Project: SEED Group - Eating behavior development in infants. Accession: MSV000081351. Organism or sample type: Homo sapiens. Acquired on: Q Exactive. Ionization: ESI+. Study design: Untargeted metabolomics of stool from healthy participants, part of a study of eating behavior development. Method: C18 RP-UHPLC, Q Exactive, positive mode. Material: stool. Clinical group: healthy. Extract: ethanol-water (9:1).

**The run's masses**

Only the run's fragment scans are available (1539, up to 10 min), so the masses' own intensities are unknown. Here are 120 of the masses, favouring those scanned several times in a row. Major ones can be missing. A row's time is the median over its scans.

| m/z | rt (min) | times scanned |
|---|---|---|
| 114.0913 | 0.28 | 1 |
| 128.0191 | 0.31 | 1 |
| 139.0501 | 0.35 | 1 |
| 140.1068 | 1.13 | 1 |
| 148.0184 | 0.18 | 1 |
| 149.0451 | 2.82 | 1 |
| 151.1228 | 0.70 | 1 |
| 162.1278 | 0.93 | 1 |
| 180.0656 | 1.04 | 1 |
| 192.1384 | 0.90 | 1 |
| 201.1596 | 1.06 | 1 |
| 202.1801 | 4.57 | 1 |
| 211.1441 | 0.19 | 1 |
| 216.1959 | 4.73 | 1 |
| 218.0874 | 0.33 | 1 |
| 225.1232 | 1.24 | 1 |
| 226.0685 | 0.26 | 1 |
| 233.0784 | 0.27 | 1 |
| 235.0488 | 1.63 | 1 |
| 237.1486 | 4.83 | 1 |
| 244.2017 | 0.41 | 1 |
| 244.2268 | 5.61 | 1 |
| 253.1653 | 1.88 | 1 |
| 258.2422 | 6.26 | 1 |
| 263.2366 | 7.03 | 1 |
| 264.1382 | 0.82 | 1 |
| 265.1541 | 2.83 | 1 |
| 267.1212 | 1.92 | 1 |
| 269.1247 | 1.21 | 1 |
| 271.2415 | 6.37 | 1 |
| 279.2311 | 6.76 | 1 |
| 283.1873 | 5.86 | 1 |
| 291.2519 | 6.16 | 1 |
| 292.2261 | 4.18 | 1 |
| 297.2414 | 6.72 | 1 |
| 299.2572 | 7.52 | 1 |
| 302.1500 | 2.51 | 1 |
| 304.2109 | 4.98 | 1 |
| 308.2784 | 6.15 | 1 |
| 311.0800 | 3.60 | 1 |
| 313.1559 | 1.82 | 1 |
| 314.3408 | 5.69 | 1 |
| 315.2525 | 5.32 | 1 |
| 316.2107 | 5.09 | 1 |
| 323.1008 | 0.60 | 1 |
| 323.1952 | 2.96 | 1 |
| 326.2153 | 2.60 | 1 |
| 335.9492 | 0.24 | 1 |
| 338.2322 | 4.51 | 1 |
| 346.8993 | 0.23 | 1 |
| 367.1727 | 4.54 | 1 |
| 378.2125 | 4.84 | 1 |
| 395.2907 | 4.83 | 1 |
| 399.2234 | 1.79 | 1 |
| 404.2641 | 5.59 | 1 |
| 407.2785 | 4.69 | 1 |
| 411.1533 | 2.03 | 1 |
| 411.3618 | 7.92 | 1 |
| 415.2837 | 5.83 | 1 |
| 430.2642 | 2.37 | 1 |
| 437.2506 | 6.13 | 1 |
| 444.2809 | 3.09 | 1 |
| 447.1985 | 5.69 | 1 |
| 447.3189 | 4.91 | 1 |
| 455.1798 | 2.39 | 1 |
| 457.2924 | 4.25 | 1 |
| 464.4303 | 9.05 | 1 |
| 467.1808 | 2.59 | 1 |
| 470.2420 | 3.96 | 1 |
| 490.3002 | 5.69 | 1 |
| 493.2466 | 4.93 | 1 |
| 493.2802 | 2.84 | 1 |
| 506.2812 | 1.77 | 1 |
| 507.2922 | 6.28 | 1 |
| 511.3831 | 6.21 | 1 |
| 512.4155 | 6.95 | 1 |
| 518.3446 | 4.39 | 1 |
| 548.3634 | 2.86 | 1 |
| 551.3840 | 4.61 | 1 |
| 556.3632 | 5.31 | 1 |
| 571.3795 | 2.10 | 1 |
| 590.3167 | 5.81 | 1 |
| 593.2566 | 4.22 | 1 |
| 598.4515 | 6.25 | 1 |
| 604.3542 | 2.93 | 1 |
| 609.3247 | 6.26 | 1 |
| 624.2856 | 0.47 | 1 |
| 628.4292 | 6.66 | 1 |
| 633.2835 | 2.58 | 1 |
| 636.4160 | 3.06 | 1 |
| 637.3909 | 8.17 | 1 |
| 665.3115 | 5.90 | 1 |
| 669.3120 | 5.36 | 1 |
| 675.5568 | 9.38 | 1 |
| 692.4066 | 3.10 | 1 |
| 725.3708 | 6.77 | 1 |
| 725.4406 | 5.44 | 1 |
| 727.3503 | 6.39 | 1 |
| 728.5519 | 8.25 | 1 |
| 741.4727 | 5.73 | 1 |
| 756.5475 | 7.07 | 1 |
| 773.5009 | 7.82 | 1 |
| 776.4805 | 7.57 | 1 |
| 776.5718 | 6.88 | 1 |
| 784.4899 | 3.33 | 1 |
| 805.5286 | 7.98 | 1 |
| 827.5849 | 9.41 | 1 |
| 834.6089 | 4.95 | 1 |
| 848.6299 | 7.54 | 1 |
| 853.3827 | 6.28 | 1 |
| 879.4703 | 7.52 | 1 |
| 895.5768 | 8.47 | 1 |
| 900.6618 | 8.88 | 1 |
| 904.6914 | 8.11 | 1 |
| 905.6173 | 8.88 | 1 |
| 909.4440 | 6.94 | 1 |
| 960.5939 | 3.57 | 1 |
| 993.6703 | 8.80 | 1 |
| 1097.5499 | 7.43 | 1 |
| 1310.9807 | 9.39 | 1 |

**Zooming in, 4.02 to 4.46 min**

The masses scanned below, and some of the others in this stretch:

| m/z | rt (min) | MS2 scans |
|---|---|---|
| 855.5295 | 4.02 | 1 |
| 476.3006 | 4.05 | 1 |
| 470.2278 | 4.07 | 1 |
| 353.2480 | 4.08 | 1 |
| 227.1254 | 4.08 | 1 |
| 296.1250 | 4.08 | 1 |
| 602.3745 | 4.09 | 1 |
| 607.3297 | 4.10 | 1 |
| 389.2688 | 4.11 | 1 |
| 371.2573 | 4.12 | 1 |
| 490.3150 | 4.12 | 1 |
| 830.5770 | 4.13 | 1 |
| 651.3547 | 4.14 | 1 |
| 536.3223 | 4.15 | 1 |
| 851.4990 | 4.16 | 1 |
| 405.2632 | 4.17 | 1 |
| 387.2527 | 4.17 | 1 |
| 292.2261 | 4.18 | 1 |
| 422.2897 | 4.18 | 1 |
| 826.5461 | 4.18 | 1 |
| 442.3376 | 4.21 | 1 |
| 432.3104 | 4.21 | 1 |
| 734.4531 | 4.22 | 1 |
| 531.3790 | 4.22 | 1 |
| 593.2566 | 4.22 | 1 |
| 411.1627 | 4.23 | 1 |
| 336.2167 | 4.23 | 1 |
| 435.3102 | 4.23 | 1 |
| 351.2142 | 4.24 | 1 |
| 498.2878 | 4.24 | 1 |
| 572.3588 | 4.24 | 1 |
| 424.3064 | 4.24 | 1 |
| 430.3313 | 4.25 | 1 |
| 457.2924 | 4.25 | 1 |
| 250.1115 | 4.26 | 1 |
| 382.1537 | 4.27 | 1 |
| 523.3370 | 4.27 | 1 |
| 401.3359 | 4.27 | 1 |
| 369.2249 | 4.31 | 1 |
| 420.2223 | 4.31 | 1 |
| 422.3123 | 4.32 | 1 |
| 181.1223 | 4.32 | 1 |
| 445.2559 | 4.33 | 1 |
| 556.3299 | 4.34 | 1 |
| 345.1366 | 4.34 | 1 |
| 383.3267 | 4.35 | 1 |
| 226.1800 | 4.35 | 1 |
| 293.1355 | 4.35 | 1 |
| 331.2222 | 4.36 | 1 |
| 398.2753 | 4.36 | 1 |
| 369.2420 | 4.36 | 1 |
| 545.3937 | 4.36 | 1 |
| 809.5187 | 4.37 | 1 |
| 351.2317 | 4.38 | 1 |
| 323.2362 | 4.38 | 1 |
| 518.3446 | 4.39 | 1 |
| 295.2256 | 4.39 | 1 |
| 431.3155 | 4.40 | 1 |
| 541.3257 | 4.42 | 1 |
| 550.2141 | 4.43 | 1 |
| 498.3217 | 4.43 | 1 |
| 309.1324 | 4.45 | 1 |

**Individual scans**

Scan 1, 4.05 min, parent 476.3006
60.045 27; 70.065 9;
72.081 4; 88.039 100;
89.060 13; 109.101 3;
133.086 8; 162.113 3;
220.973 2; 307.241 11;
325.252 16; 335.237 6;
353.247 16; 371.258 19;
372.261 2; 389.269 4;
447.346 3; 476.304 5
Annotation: C27H42NO6+; most likely C27H41NO6 as [M+H]+. No structure assigned. Class: Steroids and steroid derivatives.
Fragment ions: 60.045 = C2H6NO+; 70.065 = C4H8N+; 88.039 = C3H6NO2+; 307.241 = C23H31+; 325.252 = C23H33O+; 335.237 = C24H31O+; 353.247 = C24H33O2+; 371.258 = C24H35O3+; 389.269 = C24H37O4+ loss of C3H5NO2; 476.304 = C27H42NO6+ (precursor)

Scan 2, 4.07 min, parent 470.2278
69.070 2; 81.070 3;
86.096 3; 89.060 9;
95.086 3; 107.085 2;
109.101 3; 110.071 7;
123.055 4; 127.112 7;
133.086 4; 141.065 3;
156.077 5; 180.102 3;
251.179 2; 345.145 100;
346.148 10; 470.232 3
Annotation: Ranked ion formulas (unconfirmed): C25H32N3O6+ 0.56. Top candidate: [M+H]+ of C25H31N3O6. Assuming C25H32N3O6+: peaks explained: 345.145 C18H21N2O5+, 156.077 C6H10N3O2+, 127.112 C8H15O+, 110.071 C5H8N3+.

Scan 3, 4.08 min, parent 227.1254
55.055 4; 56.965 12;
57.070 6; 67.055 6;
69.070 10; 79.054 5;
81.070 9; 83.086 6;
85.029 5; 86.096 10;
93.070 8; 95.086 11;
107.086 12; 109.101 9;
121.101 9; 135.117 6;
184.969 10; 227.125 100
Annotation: Low-mass fragments fit 86.096 C5H12N+, 83.086 C6H11+, 69.070 C5H9+, 57.070 C4H9+, 55.055 C4H7+.

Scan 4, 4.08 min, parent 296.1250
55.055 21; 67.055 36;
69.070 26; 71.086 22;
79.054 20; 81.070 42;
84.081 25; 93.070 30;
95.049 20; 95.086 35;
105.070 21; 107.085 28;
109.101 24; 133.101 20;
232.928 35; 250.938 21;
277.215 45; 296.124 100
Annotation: C16H19NNaO3+; most likely C16H19NO3 as [M+Na]+. No structure assigned. This ion alone may not settle the call.
Fragment ions: 55.055 = C4H7+; 67.055 = C5H7+; 69.070 = C5H9+; 71.086 = C5H11+; 79.054 = C6H7+; 81.070 = C6H9+; 84.081 = C5H10N+; 93.070 = C7H9+; 95.049 = C6H7O+; 95.086 = C7H11+; 105.070 = C8H9+; 107.085 = C8H11+; 109.101 = C8H13+; 296.124 = C16H19NNaO3+ (precursor)

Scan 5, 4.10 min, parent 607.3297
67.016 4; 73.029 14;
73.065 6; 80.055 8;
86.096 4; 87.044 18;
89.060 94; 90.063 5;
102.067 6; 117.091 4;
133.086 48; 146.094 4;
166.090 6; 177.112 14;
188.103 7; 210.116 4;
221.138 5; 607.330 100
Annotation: Tentative composition C29H51O13+. This scan alone may not settle the call.
Candidates for C29H50O13 [M+H]+, with the chance of each: O=Cc1ccc(OCCOCCOCCOCCOCCOCCOCCOCCOCCOCCOCCO)cc1 (15%); none of these (85%)
Fragment ions: 73.029 = C3H5O2+; 73.065 = C4H9O+; 87.044 = C4H7O2+; 89.060 = C4H9O2+; 177.112 = C8H17O4+; 221.138 = C10H21O5+; 607.330 = C29H51O13+ (precursor)

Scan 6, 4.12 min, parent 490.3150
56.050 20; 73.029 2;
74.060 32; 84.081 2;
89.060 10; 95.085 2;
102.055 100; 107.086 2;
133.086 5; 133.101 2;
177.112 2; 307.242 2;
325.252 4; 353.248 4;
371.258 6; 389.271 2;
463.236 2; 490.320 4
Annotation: Tentative composition C28H44NO6+.
Fragment ions: 56.050 = C3H6N+; 74.060 = C3H8NO+; 102.055 = C4H8NO2+; 325.252 = C23H33O+; 353.248 = C24H33O2+; 371.258 = C24H35O3+; 490.320 = C28H44NO6+ (precursor)

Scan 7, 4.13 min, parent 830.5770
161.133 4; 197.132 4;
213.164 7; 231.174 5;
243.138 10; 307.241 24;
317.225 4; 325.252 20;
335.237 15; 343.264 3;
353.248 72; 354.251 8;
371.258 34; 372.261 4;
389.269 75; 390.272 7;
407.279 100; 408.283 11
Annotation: [2M+NH4]+ of C24H38O5, probably 3-alpha-7-beta-12-keto, CC(CCC(=O)O)C1CCC2C3C(O)CC4CC(O)CCC4(C)C3CC(=O)C12C. Class: Steroids and steroid derivatives. This ion alone may not settle the call.
Fragment ions: 213.164 = C16H21+; 231.174 = C16H23O+; 243.138 = C16H19O2+; 307.241 = C23H31+; 325.252 = C23H33O+; 335.237 = C24H31O+; 353.248 = C24H33O2+; 371.258 = C24H35O3+; 389.269 = C24H37O4+; 407.279 = C24H39O5+

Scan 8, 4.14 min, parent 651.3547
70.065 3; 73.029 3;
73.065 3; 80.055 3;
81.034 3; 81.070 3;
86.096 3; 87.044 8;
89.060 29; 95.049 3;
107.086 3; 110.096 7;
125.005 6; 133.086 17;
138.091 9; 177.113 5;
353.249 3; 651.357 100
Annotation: Low-mass fragments fit 138.091 C8H12NO+, 110.096 C7H12N+, 107.086 C8H11+, 95.049 C6H7O+, 89.060 C4H9O2+, 87.044 C4H7O2+, 86.096 C5H12N+, 81.070 C6H9+, 81.034 C5H5O+, 73.065 C4H9O+, 73.029 C3H5O2+, 70.065 C4H8N+.

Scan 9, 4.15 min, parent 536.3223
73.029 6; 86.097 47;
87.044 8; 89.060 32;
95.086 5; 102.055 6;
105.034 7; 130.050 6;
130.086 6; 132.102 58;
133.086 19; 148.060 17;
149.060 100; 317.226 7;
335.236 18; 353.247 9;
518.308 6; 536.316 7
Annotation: C29H46NO8+; most likely C29H45NO8 as [M+H]+. No structure assigned. Class: Steroids and steroid derivatives.
Fragment ions: 73.029 = C3H5O2+; 86.097 = C5H12N+; 87.044 = C4H7O2+; 95.086 = C7H11+; 102.055 = C4H8NO2+; 105.034 = C7H5O+; 130.050 = C5H8NO3+; 130.086 = C6H12NO2+; 132.102 = C6H14NO2+; 148.060 = C5H10NO4+; 149.060 = C9H9O2+; 353.247 = C24H33O2+; 536.316 = C29H46NO8+ (precursor)

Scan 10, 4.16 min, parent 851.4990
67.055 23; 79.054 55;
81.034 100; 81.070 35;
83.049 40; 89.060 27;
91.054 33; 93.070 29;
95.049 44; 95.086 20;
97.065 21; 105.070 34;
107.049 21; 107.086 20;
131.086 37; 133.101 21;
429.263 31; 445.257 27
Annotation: Low-mass fragments fit 131.086 C10H11+, 107.086 C8H11+, 107.049 C7H7O+, 105.070 C8H9+, 97.065 C6H9O+, 95.086 C7H11+, 95.049 C6H7O+, 93.070 C7H9+, 91.054 C7H7+, 89.060 C4H9O2+, 83.049 C5H7O+, 81.070 C6H9+, 81.034 C5H5O+, 79.054 C6H7+, 67.055 C5H7+.

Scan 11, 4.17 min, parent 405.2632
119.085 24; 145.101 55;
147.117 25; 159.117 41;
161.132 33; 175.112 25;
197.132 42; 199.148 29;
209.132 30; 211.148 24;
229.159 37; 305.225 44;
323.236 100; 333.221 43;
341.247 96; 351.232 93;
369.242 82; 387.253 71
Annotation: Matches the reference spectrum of 3a-7,12-diketo-cholanic-acid. Formula C24H36O5, ion [M+H]+, structure C1CC(C(C)CCC(=O)O)C2(C)C(=O)CC3C(C(=O)CC4CC(O)CCC43C)C12. Belongs to Steroids and steroid derivatives.
Fragment ions: 119.085 = C9H11+; 145.101 = C11H13+; 147.117 = C11H15+; 159.117 = C12H15+; 161.132 = C12H17+; 197.132 = C15H17+; 199.148 = C15H19+; 209.132 = C16H17+; 211.148 = C16H19+; 229.159 = C16H21O+; 305.225 = C23H29+; 323.236 = C23H31O+; 333.221 = C24H29O+; 341.247 = C23H33O2+ loss of CH2O2 + H2O; 351.232 = C24H31O2+ loss of 3 H2O; 369.242 = C24H33O3+ loss of 2 H2O; 387.253 = C24H35O4+ loss of H2O

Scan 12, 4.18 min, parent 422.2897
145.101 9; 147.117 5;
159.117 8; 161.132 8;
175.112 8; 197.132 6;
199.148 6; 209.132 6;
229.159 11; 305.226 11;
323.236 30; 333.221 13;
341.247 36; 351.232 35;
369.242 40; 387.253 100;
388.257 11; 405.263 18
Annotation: Elutes with scan 11, and the two masses fit one molecule, C24H36O5, as [M+H]+ there and [M+NH4]+ here. [M+NH4]+ of C24H36O5; a weak lead is 3a-7,12-diketo-cholanic-acid, CC(CCC(=O)O)C1CCC2C3C(=O)CC4CC(O)CCC4(C)C3CC(=O)C12C or something close to it. Class: Steroids and steroid derivatives.
Candidates for C24H36O5 [M+NH4]+, with the chance of each: 3a-7,12-diketo-cholanic-acid, CC(CCC(=O)O)C1CCC2C3C(=O)CC4CC(O)CCC4(C)C3CC(=O)C12C (34%); 3alpha-Hydroxy-1,7-dioxo-5beta-cholan-24-oic Acid, CC(CCC(=O)O)C1CCC2C3C(=O)CC4CC(O)CC(=O)C4(C)C3CCC12C (5%); CC(CCC(=O)O)C1CCC2C3CC(=O)C4CC(=O)CCC4(C)C3CC(O)C12C (3%); none of these (58%)
Fragment ions: 145.101 = C11H13+; 147.117 = C11H15+; 159.117 = C12H15+; 161.132 = C12H17+; 175.112 = C12H15O+; 197.132 = C15H17+; 199.148 = C15H19+; 209.132 = C16H17+; 229.159 = C16H21O+; 305.226 = C23H29+; 323.236 = C23H31O+; 333.221 = C24H29O+; 341.247 = C23H33O2+; 351.232 = C24H31O2+; 369.242 = C24H33O3+ loss of 2 H2O + NH3; 387.253 = C24H35O4+ loss of H2O + NH3; 405.263 = C24H37O5+ loss of NH3

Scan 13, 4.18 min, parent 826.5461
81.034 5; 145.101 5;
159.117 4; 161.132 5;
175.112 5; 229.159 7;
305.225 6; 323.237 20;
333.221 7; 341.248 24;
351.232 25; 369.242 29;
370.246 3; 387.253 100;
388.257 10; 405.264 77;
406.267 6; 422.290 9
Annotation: Elutes with scan 11, and the two masses fit one molecule, C24H36O5, as [M+H]+ there and [2M+NH4]+ here. [2M+NH4]+ of C24H36O5; a weak lead is 3a-7,12-diketo-cholanic-acid, CC(CCC(=O)O)C1CCC2C3C(=O)CC4CC(O)CCC4(C)C3CC(=O)C12C or something close to it. Class: Steroids and steroid derivatives. This ion alone may not settle the call.
Fragment ions: 81.034 = C5H5O+; 145.101 = C11H13+; 161.132 = C12H17+; 175.112 = C12H15O+; 229.159 = C16H21O+; 305.225 = C23H29+; 323.237 = C23H31O+; 333.221 = C24H29O+; 341.248 = C23H33O2+; 351.232 = C24H31O2+; 369.242 = C24H33O3+; 387.253 = C24H35O4+; 405.264 = C24H37O5+; 422.290 = C24H40NO5+

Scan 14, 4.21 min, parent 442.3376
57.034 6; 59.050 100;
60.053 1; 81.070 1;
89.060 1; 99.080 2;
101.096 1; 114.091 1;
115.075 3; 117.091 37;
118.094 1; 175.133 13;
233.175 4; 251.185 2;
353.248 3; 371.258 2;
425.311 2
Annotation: [M+NH4]+ of C21H44O8, probably PPG (7), CC(O)COC(C)COC(C)COC(C)COC(C)COC(C)COC(C)CO. Class: Organooxygen compounds.
Candidates for C21H44O8 [M+NH4]+, with the chance of each: PPG (7), CC(O)COC(C)COC(C)COC(C)COC(C)COC(C)COC(C)CO (86%); CC(O)COCC(C)OCC(C)OCC(C)OCC(C)OCC(C)OCC(C)O (3%); none of these (11%)
Fragment ions: 57.034 = C3H5O+; 59.050 = C3H7O+; 117.091 = C6H13O2+; 175.133 = C9H19O3+; 233.175 = C12H25O4+

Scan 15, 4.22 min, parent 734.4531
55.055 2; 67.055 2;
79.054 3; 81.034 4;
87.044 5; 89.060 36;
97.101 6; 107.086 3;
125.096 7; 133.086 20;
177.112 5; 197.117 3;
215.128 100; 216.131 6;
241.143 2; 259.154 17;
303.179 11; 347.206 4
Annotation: C33H68NO16+; most likely C33H64O16 as [M+NH4]+. No structure assigned.
Fragment ions: 87.044 = C4H7O2+; 89.060 = C4H9O2+; 97.101 = C7H13+; 125.096 = C8H13O+; 177.112 = C8H17O4+; 215.128 = C11H19O4+; 259.154 = C13H23O5+; 303.179 = C15H27O6+; 347.206 = C17H31O7+

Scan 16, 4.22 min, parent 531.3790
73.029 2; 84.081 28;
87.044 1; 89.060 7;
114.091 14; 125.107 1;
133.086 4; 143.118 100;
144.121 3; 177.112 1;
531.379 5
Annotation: Tentative composition C31H51N2O5+. This ion alone may not settle the call.
Fragment ions: 84.081 = C5H10N+; 114.091 = C6H12NO+; 143.118 = C7H15N2O+; 531.379 = C31H51N2O5+ (precursor)

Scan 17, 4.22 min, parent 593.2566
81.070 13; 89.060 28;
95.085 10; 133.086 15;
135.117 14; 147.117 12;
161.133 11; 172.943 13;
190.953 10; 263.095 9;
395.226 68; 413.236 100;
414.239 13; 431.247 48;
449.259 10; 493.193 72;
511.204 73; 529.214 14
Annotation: Low-mass fragments fit 161.133 C12H17+, 147.117 C11H15+, 135.117 C10H15+, 95.085 C7H11+, 89.060 C4H9O2+, 81.070 C6H9+.

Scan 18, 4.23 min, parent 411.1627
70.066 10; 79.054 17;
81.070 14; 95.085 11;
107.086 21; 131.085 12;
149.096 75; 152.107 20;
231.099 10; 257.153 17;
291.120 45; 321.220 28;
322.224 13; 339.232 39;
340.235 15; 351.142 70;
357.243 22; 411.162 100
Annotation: Neutral losses: C2H4O2 to 351.142, C6H12O6 to 231.099. Low-mass fragments fit 152.107 C9H14NO+, 149.096 C10H13O+, 131.085 C10H11+, 107.086 C8H11+, 95.085 C7H11+, 81.070 C6H9+, 79.054 C6H7+, 70.066 C4H8N+.

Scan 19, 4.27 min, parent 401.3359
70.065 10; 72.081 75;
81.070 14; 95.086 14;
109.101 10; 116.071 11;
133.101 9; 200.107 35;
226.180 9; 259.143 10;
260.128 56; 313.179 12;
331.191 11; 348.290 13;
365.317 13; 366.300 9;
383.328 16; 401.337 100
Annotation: C22H45N2O4+; most likely C22H44N2O4 as [M+H]+. No structure assigned. This scan alone may not settle the call.
Fragment ions: 70.065 = C4H8N+; 72.081 = C4H10N+; 81.070 = C6H9+; 95.086 = C7H11+; 109.101 = C8H13+; 116.071 = C5H10NO2+; 226.180 = C13H24NO2+; 348.290 = C22H38NO2+ loss of 2 H2O + NH3; 365.317 = C22H41N2O2+ loss of 2 H2O; 366.300 = C22H40NO3+ loss of H2O + NH3; 383.328 = C22H43N2O3+ loss of H2O; 401.337 = C22H45N2O4+ (precursor)

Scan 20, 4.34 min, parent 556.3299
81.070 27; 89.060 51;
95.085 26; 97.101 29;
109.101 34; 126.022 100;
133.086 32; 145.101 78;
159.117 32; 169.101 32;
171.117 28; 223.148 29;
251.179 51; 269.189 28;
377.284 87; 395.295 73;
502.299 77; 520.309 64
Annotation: Composition C29H50NO7S+; not identified further. Class: Steroids and steroid derivatives.
Candidates for C29H49NO7S [M+H]+, with the chance of each: CC(CCCC(C)C1CCC2C3C(O)CC4CC(=O)CCC4(C)C3CC(O)C12C)C(=O)NCCS(=O)(=O)O (in silico) (10%); none of these (90%)
Fragment ions: 81.070 = C6H9+; 95.085 = C7H11+; 97.101 = C7H13+; 109.101 = C8H13+; 126.022 = C2H8NO3S+; 145.101 = C11H13+; 159.117 = C12H15+; 169.101 = C13H13+; 171.117 = C13H15+; 223.148 = C17H19+; 251.179 = C19H23+; 269.189 = C19H25O+; 377.284 = C27H37O+; 395.295 = C27H39O2+; 502.299 = C29H44NO4S+ loss of 3 H2O; 520.309 = C29H46NO5S+ loss of 2 H2O

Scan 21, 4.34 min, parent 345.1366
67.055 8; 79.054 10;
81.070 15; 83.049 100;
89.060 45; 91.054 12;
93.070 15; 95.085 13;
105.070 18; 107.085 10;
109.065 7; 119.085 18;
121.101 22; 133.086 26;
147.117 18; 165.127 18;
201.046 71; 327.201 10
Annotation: [M+H]+ of C19H21ClN2O2; a weak lead is De(carboxymethoxy) cetirizine acetic acid, O=C(O)CN1CCN(C(c2ccccc2)c2ccc(Cl)cc2)CC1 or something close to it.
Candidates for C19H21ClN2O2 [M+H]+, with the chance of each: De(carboxymethoxy) cetirizine acetic acid, O=C(O)CN1CCN(C(c2ccccc2)c2ccc(Cl)cc2)CC1 (41%); none of these (59%)
Fragment ions: 67.055 = C5H7+; 79.054 = C6H7+; 81.070 = C6H9+; 83.049 = C5H7O+; 91.054 = C7H7+; 93.070 = C7H9+; 95.085 = C7H11+; 105.070 = C8H9+; 107.085 = C8H11+; 109.065 = C7H9O+; 119.085 = C9H11+; 121.101 = C9H13+; 147.117 = C11H15+; 165.127 = C11H17O+; 201.046 = C13H10Cl+

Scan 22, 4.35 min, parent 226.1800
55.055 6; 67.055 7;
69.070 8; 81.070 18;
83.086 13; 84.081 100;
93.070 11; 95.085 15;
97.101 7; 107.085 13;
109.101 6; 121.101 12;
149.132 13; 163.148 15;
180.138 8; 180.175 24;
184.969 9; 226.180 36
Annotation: Composition C13H24NO2+; not identified further.
Fragment ions: 55.055 = C4H7+; 67.055 = C5H7+; 69.070 = C5H9+; 81.070 = C6H9+; 83.086 = C6H11+; 93.070 = C7H9+; 95.085 = C7H11+; 97.101 = C7H13+; 107.085 = C8H11+; 109.101 = C8H13+; 121.101 = C9H13+; 149.132 = C11H17+ loss of C2H7NO2; 163.148 = C12H19+ loss of CH5NO2; 180.138 = C11H18NO+ loss of C2H6O; 180.175 = C12H22N+ loss of CH2O2; 226.180 = C13H24NO2+ (precursor)

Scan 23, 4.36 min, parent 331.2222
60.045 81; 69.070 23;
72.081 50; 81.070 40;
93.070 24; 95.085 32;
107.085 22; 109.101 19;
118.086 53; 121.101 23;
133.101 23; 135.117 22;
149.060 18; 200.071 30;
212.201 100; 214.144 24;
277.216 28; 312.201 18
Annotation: Tentative composition C16H31N2O5+. The call may need more than this one scan.
Fragment ions: 60.045 = C2H6NO+; 69.070 = C5H9+; 72.081 = C4H10N+; 81.070 = C6H9+; 93.070 = C7H9+; 95.085 = C7H11+; 107.085 = C8H11+; 109.101 = C8H13+; 118.086 = C5H12NO2+; 121.101 = C9H13+; 135.117 = C10H15+; 149.060 = C9H9O2+; 212.201 = C13H26NO+; 214.144 = C11H20NO3+

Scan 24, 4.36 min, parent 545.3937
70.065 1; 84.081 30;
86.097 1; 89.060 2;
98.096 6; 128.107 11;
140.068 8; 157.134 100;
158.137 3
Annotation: Tentative composition C32H53N2O5+.
Candidates for C32H52N2O5 [M+H]+, with the chance of each: CC=CCC1(C)CC(OC(=O)NC(=O)C2CN(C)CCC2C)C2(C)C(C)CCC3(CCC(OC)C32)C(C)C1=O (17%); CCCC=CC1(C)CC(OC(=O)NC(=O)C2CN(C)CCC2C)C2(C)C(C)CCC3(CCC(=O)C32)C(C)C1O (9%); none of these (74%)
Fragment ions: 84.081 = C5H10N+; 98.096 = C6H12N+; 128.107 = C7H14NO+; 157.134 = C8H17N2O+

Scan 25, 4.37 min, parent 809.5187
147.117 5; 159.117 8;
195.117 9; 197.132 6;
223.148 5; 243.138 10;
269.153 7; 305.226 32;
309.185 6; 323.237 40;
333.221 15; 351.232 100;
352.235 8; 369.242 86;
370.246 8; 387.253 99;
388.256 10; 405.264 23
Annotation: Composition C48H73O10+; not identified further. Class: Steroids and steroid derivatives.
Fragment ions: 147.117 = C11H15+; 159.117 = C12H15+; 195.117 = C15H15+; 197.132 = C15H17+; 223.148 = C17H19+; 243.138 = C16H19O2+; 269.153 = C18H21O2+; 305.226 = C23H29+; 309.185 = C21H25O2+; 323.237 = C23H31O+; 333.221 = C24H29O+; 351.232 = C24H31O2+; 369.242 = C24H33O3+; 387.253 = C24H35O4+; 405.264 = C24H37O5+

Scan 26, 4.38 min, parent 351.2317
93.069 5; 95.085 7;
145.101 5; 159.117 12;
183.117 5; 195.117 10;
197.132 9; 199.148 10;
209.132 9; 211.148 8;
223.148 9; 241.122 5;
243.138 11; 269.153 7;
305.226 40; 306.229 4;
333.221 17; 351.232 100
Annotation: Composition C24H31O2+; not identified further. Class: Steroids and steroid derivatives.
Fragment ions: 95.085 = C7H11+; 145.101 = C11H13+; 159.117 = C12H15+; 183.117 = C14H15+; 195.117 = C15H15+; 197.132 = C15H17+; 199.148 = C15H19+; 209.132 = C16H17+; 211.148 = C16H19+; 223.148 = C17H19+; 241.122 = C16H17O2+; 243.138 = C16H19O2+; 269.153 = C18H21O2+ loss of C6H10; 305.226 = C23H29+ loss of CH2O2; 333.221 = C24H29O+ loss of H2O; 351.232 = C24H31O2+ (precursor)

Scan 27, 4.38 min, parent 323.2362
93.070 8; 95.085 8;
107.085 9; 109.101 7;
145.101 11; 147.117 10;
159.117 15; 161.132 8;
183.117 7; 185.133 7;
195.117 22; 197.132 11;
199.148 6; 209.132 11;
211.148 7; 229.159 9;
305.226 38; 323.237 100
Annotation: Composition C23H31O+; not identified further.
Fragment ions: 93.070 = C7H9+; 95.085 = C7H11+; 107.085 = C8H11+; 109.101 = C8H13+; 145.101 = C11H13+; 147.117 = C11H15+; 159.117 = C12H15+; 161.132 = C12H17+; 183.117 = C14H15+; 185.133 = C14H17+; 195.117 = C15H15+; 197.132 = C15H17+; 199.148 = C15H19+; 209.132 = C16H17+; 211.148 = C16H19+; 229.159 = C16H21O+ loss of C7H10; 305.226 = C23H29+ loss of H2O; 323.237 = C23H31O+ (precursor)

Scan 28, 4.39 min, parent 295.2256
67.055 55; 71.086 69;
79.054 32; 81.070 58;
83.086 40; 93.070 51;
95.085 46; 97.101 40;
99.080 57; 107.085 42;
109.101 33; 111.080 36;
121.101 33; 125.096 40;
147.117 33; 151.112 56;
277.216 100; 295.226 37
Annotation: Composition C18H31O3+; not identified further.
Fragment ions: 67.055 = C5H7+; 71.086 = C5H11+; 79.054 = C6H7+; 81.070 = C6H9+; 83.086 = C6H11+; 93.070 = C7H9+; 95.085 = C7H11+; 97.101 = C7H13+; 99.080 = C6H11O+; 107.085 = C8H11+; 109.101 = C8H13+; 111.080 = C7H11O+; 121.101 = C9H13+; 125.096 = C8H13O+; 147.117 = C11H15+; 151.112 = C10H15O+; 277.216 = C18H29O2+ loss of H2O; 295.226 = C18H31O3+ (precursor)

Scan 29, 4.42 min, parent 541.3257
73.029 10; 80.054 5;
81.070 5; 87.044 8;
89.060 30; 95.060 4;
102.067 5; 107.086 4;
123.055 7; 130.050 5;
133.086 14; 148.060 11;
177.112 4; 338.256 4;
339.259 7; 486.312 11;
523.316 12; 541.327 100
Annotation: Neutral losses: H2O to 523.316. Low-mass fragments fit 148.060 C5H10NO4+, 130.050 C5H8NO3+, 123.055 C6H7N2O+, 107.086 C8H11+, 95.060 C5H7N2+, 89.060 C4H9O2+, 87.044 C4H7O2+, 81.070 C6H9+, 73.029 C3H5O2+.

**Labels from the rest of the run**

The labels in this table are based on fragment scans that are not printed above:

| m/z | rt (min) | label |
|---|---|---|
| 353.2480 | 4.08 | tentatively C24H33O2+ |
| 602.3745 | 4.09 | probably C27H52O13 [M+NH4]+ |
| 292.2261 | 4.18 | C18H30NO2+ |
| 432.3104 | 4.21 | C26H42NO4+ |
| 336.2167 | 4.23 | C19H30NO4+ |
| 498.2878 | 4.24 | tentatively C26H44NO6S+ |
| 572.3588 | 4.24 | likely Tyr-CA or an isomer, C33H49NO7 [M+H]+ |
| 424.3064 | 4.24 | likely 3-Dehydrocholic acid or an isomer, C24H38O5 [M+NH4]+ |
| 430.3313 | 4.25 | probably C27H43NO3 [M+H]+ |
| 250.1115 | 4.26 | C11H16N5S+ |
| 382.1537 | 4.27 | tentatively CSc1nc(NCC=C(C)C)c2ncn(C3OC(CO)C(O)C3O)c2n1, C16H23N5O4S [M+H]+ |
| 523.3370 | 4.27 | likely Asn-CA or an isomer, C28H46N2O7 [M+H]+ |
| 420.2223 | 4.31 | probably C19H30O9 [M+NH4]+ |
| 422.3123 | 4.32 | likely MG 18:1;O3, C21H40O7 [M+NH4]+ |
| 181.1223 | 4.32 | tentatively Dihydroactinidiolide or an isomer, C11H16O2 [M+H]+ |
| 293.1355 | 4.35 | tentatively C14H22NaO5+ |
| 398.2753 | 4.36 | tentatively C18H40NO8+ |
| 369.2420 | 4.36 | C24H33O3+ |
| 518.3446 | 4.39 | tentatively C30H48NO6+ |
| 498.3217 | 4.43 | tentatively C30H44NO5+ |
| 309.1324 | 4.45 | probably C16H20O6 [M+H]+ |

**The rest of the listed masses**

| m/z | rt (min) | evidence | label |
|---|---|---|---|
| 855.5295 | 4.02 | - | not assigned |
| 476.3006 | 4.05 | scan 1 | probably C27H41NO6 [M+H]+ |
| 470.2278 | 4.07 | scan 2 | not assigned |
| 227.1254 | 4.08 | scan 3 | not assigned |
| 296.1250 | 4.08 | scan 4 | probably C16H19NO3 [M+Na]+ |
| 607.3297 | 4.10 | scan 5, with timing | tentatively C29H51O13+, though it may just be [M+Na]+ of the molecule that gives 602.3745 (C27H52O13) |
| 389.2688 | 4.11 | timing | probably [M+H-H2O]+ of the molecule that gives 830.5770 (likely 3-alpha-7-beta-12-keto) |
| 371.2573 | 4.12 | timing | probably [M+H-2H2O]+ of the molecule that gives 830.5770 (likely 3-alpha-7-beta-12-keto) |
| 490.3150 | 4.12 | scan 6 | tentatively C28H44NO6+ |
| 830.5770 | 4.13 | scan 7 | likely 3-alpha-7-beta-12-keto, C24H38O5 [2M+NH4]+ |
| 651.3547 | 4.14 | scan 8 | not assigned |
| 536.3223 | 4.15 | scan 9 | probably C29H45NO8 [M+H]+ |
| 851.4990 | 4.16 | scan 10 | not assigned |
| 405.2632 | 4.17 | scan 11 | putatively 3a-7,12-diketo-cholanic-acid, C24H36O5 [M+H]+ |
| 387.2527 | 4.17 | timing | probably [M+H-H2O]+ of the molecule that gives 405.2632 (putatively 3a-7,12-diketo-cholanic-acid) |
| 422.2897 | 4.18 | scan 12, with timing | probably [M+NH4]+ of the molecule that gives 405.2632 (putatively 3a-7,12-diketo-cholanic-acid) |
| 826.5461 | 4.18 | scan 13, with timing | probably [2M+NH4]+ of the molecule that gives 405.2632 (putatively 3a-7,12-diketo-cholanic-acid) |
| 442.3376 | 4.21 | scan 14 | likely PPG (7), C21H44O8 [M+NH4]+, usually a lab contaminant |
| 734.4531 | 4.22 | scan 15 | probably C33H64O16 [M+NH4]+ |
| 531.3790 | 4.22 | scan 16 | tentatively C31H51N2O5+ |
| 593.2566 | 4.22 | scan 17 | not assigned |
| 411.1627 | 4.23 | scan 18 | not assigned |
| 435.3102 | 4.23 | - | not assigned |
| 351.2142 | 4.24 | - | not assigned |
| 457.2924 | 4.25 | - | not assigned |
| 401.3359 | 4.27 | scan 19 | probably C22H44N2O4 [M+H]+ |
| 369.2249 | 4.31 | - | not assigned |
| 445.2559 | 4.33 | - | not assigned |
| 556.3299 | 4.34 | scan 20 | C29H50NO7S+ |
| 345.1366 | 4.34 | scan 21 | tentatively De(carboxymethoxy) cetirizine acetic acid or an isomer, C19H21ClN2O2 [M+H]+ |
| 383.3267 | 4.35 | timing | probably [M+H-H2O]+ of the molecule that gives 401.3359 (C22H44N2O4) |
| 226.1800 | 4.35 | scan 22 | C13H24NO2+ |
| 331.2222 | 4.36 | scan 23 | tentatively C16H31N2O5+ |
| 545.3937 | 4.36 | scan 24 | tentatively C32H53N2O5+ |
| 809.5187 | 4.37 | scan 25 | C48H73O10+ |
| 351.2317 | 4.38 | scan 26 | C24H31O2+ |
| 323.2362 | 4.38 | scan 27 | C23H31O+ |
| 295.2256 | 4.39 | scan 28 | C18H31O3+ |
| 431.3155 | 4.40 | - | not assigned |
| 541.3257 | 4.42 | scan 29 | not assigned |
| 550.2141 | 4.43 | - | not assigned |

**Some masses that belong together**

- At 4.13 min, 3 masses probably come from one molecule, likely 3-alpha-7-beta-12-keto (C24H38O5): 830.5770 [2M+NH4]+, 389.2688 [M+H-H2O]+ and 371.2573 [M+H-2H2O]+.
- At 4.17 min, 4 masses probably come from one molecule, putatively 3a-7,12-diketo-cholanic-acid (C24H36O5): 405.2632 [M+H]+, 422.2897 [M+NH4]+, 387.2527 [M+H-H2O]+ and 826.5461 [2M+NH4]+.
- At 4.27 min, 2 masses probably come from one molecule, C22H44N2O4: 401.3359 [M+H]+ and 383.3267 [M+H-H2O]+.